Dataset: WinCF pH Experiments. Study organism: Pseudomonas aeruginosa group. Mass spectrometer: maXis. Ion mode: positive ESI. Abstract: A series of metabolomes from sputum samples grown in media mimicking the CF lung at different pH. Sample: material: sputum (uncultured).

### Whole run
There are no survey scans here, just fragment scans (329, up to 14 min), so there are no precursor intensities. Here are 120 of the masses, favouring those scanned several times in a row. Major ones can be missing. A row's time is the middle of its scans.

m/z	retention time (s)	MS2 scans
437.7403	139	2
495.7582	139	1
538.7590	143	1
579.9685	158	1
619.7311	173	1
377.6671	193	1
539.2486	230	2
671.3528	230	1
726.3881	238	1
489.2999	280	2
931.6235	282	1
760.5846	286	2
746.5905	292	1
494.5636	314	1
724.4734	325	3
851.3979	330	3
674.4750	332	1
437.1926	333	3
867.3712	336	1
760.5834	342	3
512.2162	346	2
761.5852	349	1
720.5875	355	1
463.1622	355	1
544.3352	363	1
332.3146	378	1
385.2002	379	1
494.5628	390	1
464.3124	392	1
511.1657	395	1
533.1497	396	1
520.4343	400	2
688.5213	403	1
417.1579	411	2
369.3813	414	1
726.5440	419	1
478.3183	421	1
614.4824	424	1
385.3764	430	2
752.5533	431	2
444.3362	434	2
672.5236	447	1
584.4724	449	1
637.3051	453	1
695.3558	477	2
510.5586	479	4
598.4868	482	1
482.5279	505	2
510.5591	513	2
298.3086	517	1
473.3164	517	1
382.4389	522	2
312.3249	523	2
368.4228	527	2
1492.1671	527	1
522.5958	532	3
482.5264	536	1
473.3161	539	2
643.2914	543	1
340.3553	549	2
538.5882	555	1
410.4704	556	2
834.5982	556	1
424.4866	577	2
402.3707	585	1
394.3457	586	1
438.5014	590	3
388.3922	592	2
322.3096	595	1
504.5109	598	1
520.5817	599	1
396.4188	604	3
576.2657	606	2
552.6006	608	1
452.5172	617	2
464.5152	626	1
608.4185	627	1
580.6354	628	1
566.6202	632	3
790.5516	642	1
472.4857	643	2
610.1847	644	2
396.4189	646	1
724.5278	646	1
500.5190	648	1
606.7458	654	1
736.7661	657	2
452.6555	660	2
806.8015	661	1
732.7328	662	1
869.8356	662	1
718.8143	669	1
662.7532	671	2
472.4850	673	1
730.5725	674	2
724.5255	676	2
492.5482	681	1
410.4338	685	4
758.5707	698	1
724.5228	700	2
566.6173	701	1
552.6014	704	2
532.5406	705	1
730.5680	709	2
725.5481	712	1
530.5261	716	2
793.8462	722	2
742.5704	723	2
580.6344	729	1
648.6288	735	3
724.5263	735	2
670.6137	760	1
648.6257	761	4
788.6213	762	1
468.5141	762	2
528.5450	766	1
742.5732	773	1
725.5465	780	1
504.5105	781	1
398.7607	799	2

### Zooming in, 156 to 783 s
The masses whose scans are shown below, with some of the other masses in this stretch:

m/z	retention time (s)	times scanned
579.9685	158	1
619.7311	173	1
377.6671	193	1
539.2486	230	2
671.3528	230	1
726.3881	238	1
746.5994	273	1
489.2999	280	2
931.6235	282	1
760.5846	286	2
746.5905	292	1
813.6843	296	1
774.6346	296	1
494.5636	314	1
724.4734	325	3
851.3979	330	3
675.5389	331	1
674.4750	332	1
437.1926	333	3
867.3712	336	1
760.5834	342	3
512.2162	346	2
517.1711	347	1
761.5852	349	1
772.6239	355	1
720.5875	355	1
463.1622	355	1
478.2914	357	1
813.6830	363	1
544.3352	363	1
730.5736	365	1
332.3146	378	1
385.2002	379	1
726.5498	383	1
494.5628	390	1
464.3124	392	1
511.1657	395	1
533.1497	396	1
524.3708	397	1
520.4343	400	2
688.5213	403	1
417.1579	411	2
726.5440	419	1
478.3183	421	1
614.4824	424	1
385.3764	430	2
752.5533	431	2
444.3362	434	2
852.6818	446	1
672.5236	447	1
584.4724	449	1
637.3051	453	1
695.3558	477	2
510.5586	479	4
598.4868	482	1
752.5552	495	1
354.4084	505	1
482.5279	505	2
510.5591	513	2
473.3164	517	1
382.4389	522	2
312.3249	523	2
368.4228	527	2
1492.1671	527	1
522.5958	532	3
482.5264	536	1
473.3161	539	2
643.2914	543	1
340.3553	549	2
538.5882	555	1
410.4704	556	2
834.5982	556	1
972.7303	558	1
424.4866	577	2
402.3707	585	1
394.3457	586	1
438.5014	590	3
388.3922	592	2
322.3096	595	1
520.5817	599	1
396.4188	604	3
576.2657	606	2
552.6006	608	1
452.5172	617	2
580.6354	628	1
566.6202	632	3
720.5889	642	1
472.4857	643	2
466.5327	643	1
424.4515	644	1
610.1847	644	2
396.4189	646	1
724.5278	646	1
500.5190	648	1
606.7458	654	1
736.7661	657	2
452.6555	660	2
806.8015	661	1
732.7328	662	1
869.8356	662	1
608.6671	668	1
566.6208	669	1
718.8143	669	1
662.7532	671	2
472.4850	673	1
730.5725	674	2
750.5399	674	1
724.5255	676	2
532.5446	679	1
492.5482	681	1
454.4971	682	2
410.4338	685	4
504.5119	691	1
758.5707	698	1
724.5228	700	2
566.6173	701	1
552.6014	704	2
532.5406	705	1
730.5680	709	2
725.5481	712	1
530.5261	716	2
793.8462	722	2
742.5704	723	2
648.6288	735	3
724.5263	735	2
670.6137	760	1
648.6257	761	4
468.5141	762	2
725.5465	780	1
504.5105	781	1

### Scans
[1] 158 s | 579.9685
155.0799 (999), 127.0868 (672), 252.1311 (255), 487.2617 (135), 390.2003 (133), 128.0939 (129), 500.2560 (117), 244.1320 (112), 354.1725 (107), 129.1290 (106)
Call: Small ions: 127.0868 C6H11N2O+.

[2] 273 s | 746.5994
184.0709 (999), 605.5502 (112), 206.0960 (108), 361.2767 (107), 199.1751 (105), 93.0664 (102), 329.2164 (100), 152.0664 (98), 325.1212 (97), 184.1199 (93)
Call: Unknown.

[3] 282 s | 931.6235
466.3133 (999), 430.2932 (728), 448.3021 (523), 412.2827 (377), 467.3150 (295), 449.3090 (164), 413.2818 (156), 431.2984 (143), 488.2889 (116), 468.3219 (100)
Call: Composition C52H87N2O12+; not identified further. Estimated probability 1.00.
Assigned peaks:
  449.3090 = C23H45O8+
  430.2932 = C26H40NO4+
  412.2827 = C26H38NO3+

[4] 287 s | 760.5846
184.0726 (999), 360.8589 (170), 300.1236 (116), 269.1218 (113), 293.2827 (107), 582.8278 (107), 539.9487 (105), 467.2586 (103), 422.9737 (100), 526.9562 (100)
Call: PC 34:1, C42H82NO8P, [M+H]+; phosphatidylcholine by its class-specific fragments. Sum composition; the individual chains are not resolved.
Assigned peaks:
  293.2827 = C20H37O+

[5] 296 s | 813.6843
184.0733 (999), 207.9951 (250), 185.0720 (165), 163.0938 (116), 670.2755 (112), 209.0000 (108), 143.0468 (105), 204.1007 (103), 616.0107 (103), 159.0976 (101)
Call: SM 42:2;O2, C47H93N2O6P, [M+H]+; sphingomyelin by its class-specific fragments.
Assigned peaks:
  204.1007 = C12H14NO2+
  143.0468 = C3H12O4P+

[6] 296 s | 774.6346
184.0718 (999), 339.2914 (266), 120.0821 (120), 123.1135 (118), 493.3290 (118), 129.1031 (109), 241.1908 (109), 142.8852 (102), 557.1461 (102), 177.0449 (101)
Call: Lipid: PC O-36:1 (C44H88NO7P, [M+H]+). Only the total of carbons and double bonds is known.
Assigned peaks:
  493.3290 = C25H50O7P+
  339.2914 = C24H37N+•

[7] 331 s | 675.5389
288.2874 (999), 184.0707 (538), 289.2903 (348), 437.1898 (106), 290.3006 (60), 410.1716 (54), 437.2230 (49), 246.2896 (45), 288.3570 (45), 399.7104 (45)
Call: Tentative composition C37H76N2O6P+. A better scan would help confirm this.

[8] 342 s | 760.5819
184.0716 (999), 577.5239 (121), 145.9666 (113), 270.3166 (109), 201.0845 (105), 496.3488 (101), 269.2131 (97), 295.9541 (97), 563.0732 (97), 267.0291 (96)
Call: Level 3: PC 34:1 | C42H82NO8P | [M+H]+. Only the total of carbons and double bonds is known.
Assigned peaks:
  577.5239 = C40H67NO+•
  270.3166 = C18H40N+

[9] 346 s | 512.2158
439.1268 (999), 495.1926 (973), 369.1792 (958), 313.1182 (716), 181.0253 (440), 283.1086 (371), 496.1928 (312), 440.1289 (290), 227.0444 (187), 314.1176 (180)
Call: Tentative formulas, best first: C30H30N3O5+, score 0.15.

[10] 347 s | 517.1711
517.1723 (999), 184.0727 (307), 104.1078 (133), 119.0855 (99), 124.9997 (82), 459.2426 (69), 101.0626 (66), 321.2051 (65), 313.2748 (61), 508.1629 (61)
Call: Small ions: 119.0855 C9H11+, 104.1078 C5H14NO+. Possible markers: 104.1078 (choline).

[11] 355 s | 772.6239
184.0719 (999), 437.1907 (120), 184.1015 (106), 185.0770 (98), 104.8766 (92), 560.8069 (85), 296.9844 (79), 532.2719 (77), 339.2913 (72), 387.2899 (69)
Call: [M+H]+ of PC O-36:2, C44H86NO7P (rule-based lipid annotation). Sum composition; the individual chains are not resolved.
Assigned peaks:
  387.2899 = C25H39O3+

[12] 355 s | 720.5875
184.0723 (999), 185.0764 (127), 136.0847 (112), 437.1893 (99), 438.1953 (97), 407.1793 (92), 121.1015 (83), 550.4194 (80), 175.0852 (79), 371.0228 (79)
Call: Lipid: PC O-32:0 (C40H82NO7P, [M+H]+).
Assigned peaks:
  550.4194 = C29H61NO6P+
  121.1015 = C9H13+

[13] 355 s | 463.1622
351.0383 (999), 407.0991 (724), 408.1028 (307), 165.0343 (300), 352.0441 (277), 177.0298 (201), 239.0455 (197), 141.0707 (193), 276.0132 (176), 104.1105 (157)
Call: Precursor loses C4H8 to 407.0991. Small ions: 141.0707 C11H9+.

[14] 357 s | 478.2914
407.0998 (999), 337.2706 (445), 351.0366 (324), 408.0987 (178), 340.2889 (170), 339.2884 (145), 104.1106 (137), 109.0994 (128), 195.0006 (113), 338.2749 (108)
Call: lysophosphatidylethanolamine; LPE 18:2; C23H44NO7P; [M+H]+. The chain is known only by its carbons and double bonds.
Assigned peaks:
  339.2884 = C21H39O3+

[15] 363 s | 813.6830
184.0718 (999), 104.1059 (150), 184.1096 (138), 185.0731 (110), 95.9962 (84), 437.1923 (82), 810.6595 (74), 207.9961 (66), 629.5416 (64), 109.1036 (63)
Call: Level 3: SM 42:2;O2 | C47H93N2O6P | [M+H]+. Only the total of carbons and double bonds is known.
Assigned peaks:
  184.1096 = C6H19NO3P+
  104.1059 = C5H14NO+

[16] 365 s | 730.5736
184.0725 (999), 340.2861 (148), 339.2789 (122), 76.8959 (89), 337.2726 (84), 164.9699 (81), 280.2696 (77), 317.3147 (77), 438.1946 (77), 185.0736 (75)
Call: Composition C41H81NO7P+; not identified further. Estimated probability 0.93. Class: Glycerophospholipids.
Assigned peaks:
  340.2861 = C20H38NO3+
  337.2726 = C21H37O3+

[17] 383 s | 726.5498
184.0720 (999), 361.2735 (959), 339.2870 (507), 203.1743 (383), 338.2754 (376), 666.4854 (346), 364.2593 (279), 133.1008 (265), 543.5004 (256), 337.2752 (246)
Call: Small ions: 133.1008 C10H13+.

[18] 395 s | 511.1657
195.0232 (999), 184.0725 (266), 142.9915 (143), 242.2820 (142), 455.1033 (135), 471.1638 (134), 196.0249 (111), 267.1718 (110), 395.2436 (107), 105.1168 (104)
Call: Precursor loses C4H8 to 455.1033.

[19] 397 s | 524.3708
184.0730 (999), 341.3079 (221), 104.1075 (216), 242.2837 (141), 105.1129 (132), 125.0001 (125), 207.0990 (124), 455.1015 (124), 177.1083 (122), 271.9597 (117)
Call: LPC 18:0, C26H54NO7P, [M+H]+; lysophosphatidylcholine by its class-specific fragments.
Assigned peaks:
  341.3079 = C24H39N+•
  242.2837 = C16H36N+
  125.0001 = C2H6O4P+
  104.1075 = C5H14NO+

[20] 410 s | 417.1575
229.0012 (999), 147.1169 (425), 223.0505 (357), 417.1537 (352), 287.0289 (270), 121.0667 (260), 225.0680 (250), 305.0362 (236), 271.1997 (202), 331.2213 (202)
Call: Small ions: 147.1169 C11H15+.

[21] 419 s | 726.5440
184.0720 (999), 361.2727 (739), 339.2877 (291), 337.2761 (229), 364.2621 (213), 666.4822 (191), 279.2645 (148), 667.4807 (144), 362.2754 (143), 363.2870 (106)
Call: Composition C41H77NO7P+; not identified further. Estimated probability 0.90. Class: Glycerophospholipids.
Assigned peaks:
  666.4822 = C38H69NO6P+ loss of C3H8O
  363.2870 = C23H39O3+
  361.2727 = C23H37O3+
  339.2877 = C21H39O3+
  337.2761 = C24H35N+•

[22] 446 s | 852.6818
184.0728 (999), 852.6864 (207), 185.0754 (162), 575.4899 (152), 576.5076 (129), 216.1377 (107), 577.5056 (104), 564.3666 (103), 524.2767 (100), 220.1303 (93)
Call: [M+H]+ of PC O-42:4, C50H94NO7P (rule-based lipid annotation).
Assigned peaks:
  852.6864 = precursor
  576.5076 = C33H71NO4P+
  216.1377 = C14H18NO+

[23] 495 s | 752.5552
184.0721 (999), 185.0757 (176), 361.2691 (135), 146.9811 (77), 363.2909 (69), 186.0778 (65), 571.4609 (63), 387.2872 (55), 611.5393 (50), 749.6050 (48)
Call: Composition C43H79NO7P+; not identified further. Estimated probability 0.93.
Assigned peaks:
  611.5393 = C41H71O3+
  387.2872 = C25H39O3+

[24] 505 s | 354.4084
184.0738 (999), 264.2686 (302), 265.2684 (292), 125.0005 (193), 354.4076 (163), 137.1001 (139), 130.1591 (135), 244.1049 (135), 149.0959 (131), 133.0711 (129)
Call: Small ions: 130.1591 C8H20N+.

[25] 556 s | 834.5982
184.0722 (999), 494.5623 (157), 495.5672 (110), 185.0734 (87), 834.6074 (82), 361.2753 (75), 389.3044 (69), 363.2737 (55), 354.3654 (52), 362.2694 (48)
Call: Fragments are those of a phosphatidylcholine. Mass fits PC 40:6, C48H84NO8P, as [M+H]+.
Assigned peaks:
  834.6074 = precursor
  494.5623 = C34H72N+
  389.3044 = C25H41O3+
  362.2694 = C22H36NO3+

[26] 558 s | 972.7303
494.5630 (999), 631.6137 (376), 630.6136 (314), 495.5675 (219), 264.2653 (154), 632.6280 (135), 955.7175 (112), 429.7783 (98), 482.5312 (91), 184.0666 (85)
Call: Ion C54H102NO13+, likely [M+H]+ of C54H101NO13; structure open. Estimated probability 0.89. Class: Sphingolipids. A better scan would help confirm this.
Assigned peaks:
  630.6136 = C42H80NO2+
  494.5630 = C34H72N+
  482.5312 = C32H68NO+

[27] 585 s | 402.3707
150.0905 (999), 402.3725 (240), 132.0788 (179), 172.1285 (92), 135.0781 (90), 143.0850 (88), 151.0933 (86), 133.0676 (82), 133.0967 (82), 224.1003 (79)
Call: Tentative composition C27H48NO+. A better scan would help confirm this. Estimated probability 0.73.
Assigned peaks:
  402.3725 = precursor
  150.0905 = C9H12NO+
  143.0850 = C11H11+

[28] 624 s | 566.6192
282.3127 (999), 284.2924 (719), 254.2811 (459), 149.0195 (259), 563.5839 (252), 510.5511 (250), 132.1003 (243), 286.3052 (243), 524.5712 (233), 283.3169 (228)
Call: Precursor loses C3H6 to 524.5712.

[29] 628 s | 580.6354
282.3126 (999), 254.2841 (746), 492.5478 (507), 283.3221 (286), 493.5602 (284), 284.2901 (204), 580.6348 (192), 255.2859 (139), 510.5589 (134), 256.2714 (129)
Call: Tentative composition C39H82NO+. This spectrum alone may not be enough to confirm it. Estimated probability 0.63.
Assigned peaks:
  580.6348 = precursor
  510.5589 = C34H72NO+ loss of C5H10
  492.5478 = C34H70N+ loss of C5H12O
  254.2841 = C17H36N+

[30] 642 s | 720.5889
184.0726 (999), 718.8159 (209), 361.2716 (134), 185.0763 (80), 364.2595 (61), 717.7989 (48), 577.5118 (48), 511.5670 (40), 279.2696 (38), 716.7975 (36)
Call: ether phosphatidylcholine; PC O-32:0; C40H82NO7P; [M+H]+.
Assigned peaks:
  364.2595 = C18H39NO4P+
  361.2716 = C23H37O3+

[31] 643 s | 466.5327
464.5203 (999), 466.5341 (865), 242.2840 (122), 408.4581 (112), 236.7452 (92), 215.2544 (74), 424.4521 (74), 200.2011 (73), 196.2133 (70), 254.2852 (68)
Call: Tentative composition C32H68N+. A better scan would help confirm this.

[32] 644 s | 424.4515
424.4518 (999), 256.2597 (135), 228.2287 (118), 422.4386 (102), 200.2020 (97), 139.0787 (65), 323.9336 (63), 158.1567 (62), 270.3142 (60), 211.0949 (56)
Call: Tentative composition C28H58NO+.

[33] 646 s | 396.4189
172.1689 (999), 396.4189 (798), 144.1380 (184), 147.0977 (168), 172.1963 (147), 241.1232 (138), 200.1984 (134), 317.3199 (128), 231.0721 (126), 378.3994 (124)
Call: Tentative composition C26H54NO+.

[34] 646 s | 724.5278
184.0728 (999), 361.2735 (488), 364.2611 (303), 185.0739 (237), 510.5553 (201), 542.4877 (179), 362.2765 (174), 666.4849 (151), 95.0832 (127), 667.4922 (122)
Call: Composition C41H75NO7P+; not identified further. Estimated probability 0.99. Class: Glycerophospholipids.
Assigned peaks:
  667.4922 = C38H70NO6P+•
  666.4849 = C38H69NO6P+ loss of C3H6O
  361.2735 = C23H37O3+

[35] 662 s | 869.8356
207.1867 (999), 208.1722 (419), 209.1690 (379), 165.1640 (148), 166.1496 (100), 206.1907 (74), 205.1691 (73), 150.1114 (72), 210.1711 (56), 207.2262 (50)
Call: Small ions: 165.1640 C12H21+, 150.1114 C6H16NO3+.

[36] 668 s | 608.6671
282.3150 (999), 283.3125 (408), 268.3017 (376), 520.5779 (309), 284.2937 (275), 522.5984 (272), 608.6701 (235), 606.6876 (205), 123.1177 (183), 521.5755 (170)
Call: Tentative composition C41H86NO+. A better scan would help confirm this.

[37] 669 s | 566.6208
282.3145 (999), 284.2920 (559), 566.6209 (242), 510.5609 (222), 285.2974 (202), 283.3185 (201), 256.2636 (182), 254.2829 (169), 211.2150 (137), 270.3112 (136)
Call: No annotation.

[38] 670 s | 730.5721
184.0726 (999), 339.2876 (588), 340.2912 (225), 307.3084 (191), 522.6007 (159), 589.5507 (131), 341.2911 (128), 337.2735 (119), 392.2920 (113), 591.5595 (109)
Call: Tentative composition C41H81NO7P+. Estimated probability 0.78.
Assigned peaks:
  339.2876 = C21H39O3+
  337.2735 = C21H37O3+

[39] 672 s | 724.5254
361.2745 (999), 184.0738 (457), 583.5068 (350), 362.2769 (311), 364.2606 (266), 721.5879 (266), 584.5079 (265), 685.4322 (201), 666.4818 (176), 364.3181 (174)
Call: Composition C41H75NO7P+; not identified further. Estimated probability 0.97.
Assigned peaks:
  666.4818 = C38H69NO6P+ loss of C3H6O
  583.5068 = C39H67O3+
  361.2745 = C23H37O3+

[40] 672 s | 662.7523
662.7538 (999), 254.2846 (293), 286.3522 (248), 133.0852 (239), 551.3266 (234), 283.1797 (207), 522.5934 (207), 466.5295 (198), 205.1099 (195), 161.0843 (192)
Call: Tentative composition C46H96N+. Some main peaks are unassigned, so the spectrum may be mixed.

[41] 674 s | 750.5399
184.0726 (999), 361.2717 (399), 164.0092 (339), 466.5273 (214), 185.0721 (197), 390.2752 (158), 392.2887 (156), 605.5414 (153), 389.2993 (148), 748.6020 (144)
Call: Tentative composition C41H78NNaO7P+. Another ion of the same compound would help confirm this. Estimated probability 0.78.
Assigned peaks:
  164.0092 = C2H8NNaO4P+

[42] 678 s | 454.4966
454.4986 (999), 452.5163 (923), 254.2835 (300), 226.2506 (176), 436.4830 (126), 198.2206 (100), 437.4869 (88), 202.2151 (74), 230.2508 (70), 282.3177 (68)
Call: Tentative composition C30H64NO+. A better scan would help confirm this.

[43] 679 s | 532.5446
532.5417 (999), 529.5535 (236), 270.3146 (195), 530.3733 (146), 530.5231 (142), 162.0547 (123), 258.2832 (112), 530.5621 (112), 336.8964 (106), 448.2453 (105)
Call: Tentative composition C36H70NO+. A better scan would help confirm this.

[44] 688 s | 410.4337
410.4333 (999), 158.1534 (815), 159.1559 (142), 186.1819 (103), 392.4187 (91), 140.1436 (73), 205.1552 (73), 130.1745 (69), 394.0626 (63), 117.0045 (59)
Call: Tentative composition C27H56NO+. A better scan would help confirm this. Estimated probability 0.83.
Candidates for C27H55NO [M+H]+, with the chance of each:
  N-octadecylnonanamide, CCCCCCCCCCCCCCCCCCNC(=O)CCCCCCCC: 0.14
  something else: 0.86
Assigned peaks:
  410.4333 = precursor
  158.1534 = C9H20NO+
  140.1436 = C9H18N+

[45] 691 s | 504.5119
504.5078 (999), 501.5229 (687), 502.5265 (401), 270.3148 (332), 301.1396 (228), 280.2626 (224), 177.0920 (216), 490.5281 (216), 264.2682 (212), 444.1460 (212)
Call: Composition C32H67NNaO+; not identified further. Another ion of the same compound would help confirm this. Some main peaks are unassigned, so the spectrum may be mixed.

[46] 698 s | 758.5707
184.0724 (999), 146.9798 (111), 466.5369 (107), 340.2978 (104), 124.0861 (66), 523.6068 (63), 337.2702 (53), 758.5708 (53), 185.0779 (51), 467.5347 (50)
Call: Likely the lipid PC 34:2 (C42H80NO8P, [M+H]+). Estimated probability 0.81.
Assigned peaks:
  758.5708 = precursor
  466.5369 = C32H68N+
  340.2978 = C24H38N+

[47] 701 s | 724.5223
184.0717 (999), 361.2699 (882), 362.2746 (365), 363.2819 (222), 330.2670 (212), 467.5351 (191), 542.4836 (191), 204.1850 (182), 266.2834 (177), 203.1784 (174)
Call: Tentative composition C41H75NO7P+. A better scan would help confirm this. Estimated probability 0.69.
Assigned peaks:
  266.2834 = C18H36N+
  203.1784 = C15H23+

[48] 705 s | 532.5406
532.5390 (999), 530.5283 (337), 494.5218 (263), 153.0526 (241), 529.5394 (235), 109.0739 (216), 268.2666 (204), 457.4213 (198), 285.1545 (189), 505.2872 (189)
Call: Tentative composition C34H71NNaO+. Another ion of the same compound would help confirm this. Some main peaks are unassigned, so the spectrum may be mixed.

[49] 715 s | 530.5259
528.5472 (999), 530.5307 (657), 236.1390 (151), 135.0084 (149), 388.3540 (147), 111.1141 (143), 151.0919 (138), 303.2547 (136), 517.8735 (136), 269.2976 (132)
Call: Tentative composition C36H68NO+. A better scan would help confirm this. Some main peaks are unassigned, so the spectrum may be mixed.

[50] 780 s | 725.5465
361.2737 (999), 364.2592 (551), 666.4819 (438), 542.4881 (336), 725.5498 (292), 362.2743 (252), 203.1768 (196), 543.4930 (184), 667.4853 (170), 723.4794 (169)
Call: Tentative composition C40H79NaO7P+. Another ion of the same compound would help confirm this. Estimated probability 0.78.
Assigned peaks:
  725.5498 = precursor
  361.2737 = C23H37O3+

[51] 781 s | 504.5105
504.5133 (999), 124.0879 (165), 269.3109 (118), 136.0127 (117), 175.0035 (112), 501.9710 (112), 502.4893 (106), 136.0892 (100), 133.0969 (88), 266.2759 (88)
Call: Tentative composition C32H67NNaO+. Another ion of the same compound would help confirm this.

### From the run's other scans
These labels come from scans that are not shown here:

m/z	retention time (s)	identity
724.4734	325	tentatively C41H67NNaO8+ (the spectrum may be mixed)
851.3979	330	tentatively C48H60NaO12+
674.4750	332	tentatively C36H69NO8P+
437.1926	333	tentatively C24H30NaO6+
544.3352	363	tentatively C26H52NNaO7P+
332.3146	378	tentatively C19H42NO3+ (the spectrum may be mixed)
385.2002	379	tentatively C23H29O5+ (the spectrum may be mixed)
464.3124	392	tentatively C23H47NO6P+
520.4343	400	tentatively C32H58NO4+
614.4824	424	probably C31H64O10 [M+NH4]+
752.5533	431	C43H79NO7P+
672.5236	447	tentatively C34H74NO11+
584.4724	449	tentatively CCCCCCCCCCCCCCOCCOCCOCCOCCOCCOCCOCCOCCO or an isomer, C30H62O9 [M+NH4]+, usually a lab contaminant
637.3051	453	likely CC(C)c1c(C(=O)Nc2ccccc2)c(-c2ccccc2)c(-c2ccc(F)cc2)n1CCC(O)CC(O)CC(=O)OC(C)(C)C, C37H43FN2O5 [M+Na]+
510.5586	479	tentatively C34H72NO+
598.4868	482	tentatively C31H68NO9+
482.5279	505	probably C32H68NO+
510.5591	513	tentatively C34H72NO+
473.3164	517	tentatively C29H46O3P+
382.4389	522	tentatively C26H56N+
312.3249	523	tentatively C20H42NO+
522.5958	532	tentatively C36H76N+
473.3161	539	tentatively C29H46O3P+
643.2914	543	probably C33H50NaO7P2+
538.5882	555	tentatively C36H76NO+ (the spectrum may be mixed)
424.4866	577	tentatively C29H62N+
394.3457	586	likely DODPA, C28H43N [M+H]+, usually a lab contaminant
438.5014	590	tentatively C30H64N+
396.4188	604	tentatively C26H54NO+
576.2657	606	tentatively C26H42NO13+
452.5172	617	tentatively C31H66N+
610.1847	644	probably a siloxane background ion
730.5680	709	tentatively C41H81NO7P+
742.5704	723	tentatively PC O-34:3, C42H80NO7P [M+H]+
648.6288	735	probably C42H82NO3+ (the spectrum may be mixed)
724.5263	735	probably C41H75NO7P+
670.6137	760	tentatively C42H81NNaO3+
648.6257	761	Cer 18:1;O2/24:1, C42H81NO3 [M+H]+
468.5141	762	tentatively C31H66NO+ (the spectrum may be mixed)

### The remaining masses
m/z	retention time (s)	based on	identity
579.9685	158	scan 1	not assigned
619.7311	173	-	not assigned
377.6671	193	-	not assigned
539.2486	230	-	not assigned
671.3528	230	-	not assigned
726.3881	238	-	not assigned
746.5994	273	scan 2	not assigned
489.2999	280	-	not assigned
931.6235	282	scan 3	C52H87N2O12+
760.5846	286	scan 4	PC 34:1, C42H82NO8P [M+H]+
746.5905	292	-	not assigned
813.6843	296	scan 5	SM 42:2;O2, C47H93N2O6P [M+H]+
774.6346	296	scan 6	PC O-36:1, C44H88NO7P [M+H]+
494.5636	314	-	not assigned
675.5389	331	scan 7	tentatively C37H76N2O6P+
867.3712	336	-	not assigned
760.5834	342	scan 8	PC 34:1, C42H82NO8P [M+H]+
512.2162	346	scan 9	not assigned
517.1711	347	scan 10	not assigned
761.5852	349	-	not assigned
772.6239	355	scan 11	PC O-36:2, C44H86NO7P [M+H]+
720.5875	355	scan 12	PC O-32:0, C40H82NO7P [M+H]+
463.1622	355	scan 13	not assigned
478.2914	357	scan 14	LPE 18:2, C23H44NO7P [M+H]+
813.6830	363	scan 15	SM 42:2;O2, C47H93N2O6P [M+H]+
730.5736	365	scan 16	C41H81NO7P+
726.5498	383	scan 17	not assigned
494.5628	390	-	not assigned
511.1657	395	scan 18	not assigned
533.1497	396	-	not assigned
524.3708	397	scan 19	LPC 18:0, C26H54NO7P [M+H]+
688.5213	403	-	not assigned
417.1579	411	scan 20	not assigned
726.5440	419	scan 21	C41H77NO7P+
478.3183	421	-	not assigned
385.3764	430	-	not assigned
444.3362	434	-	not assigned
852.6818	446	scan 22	PC O-42:4, C50H94NO7P [M+H]+
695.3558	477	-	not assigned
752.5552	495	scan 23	C43H79NO7P+
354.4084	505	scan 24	not assigned
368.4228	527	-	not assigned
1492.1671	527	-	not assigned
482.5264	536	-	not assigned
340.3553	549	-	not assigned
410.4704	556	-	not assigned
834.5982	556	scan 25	PC 40:6, C48H84NO8P [M+H]+
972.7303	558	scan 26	probably C54H101NO13 [M+H]+
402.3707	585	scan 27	tentatively C27H48NO+
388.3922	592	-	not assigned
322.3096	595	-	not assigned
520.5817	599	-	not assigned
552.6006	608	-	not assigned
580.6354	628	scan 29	tentatively C39H82NO+
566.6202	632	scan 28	not assigned
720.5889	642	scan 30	PC O-32:0, C40H82NO7P [M+H]+
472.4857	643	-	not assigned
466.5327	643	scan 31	tentatively C32H68N+
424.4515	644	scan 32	tentatively C28H58NO+
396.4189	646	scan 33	tentatively C26H54NO+
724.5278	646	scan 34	C41H75NO7P+
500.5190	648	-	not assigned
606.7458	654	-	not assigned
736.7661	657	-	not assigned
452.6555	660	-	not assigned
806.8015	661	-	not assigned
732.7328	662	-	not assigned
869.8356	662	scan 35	not assigned
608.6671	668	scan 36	tentatively C41H86NO+
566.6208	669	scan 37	not assigned
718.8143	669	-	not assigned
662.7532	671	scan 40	tentatively C46H96N+ (the spectrum may be mixed)
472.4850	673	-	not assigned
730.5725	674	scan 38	tentatively C41H81NO7P+
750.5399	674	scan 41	tentatively C41H78NNaO7P+
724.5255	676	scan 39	C41H75NO7P+
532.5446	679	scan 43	tentatively C36H70NO+
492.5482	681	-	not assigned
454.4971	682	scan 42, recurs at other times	tentatively C30H64NO+ (perhaps background, or a peak's tail)
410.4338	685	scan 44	tentatively C27H56NO+
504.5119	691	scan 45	probably C32H67NNaO+ (the spectrum may be mixed)
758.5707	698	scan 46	likely PC 34:2, C42H80NO8P [M+H]+
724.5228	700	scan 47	tentatively C41H75NO7P+
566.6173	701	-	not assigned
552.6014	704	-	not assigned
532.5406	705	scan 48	tentatively C34H71NNaO+ (the spectrum may be mixed)
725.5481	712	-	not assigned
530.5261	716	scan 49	tentatively C36H68NO+ (the spectrum may be mixed)
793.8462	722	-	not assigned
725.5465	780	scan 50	tentatively C40H79NaO7P+
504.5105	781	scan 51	tentatively C32H67NNaO+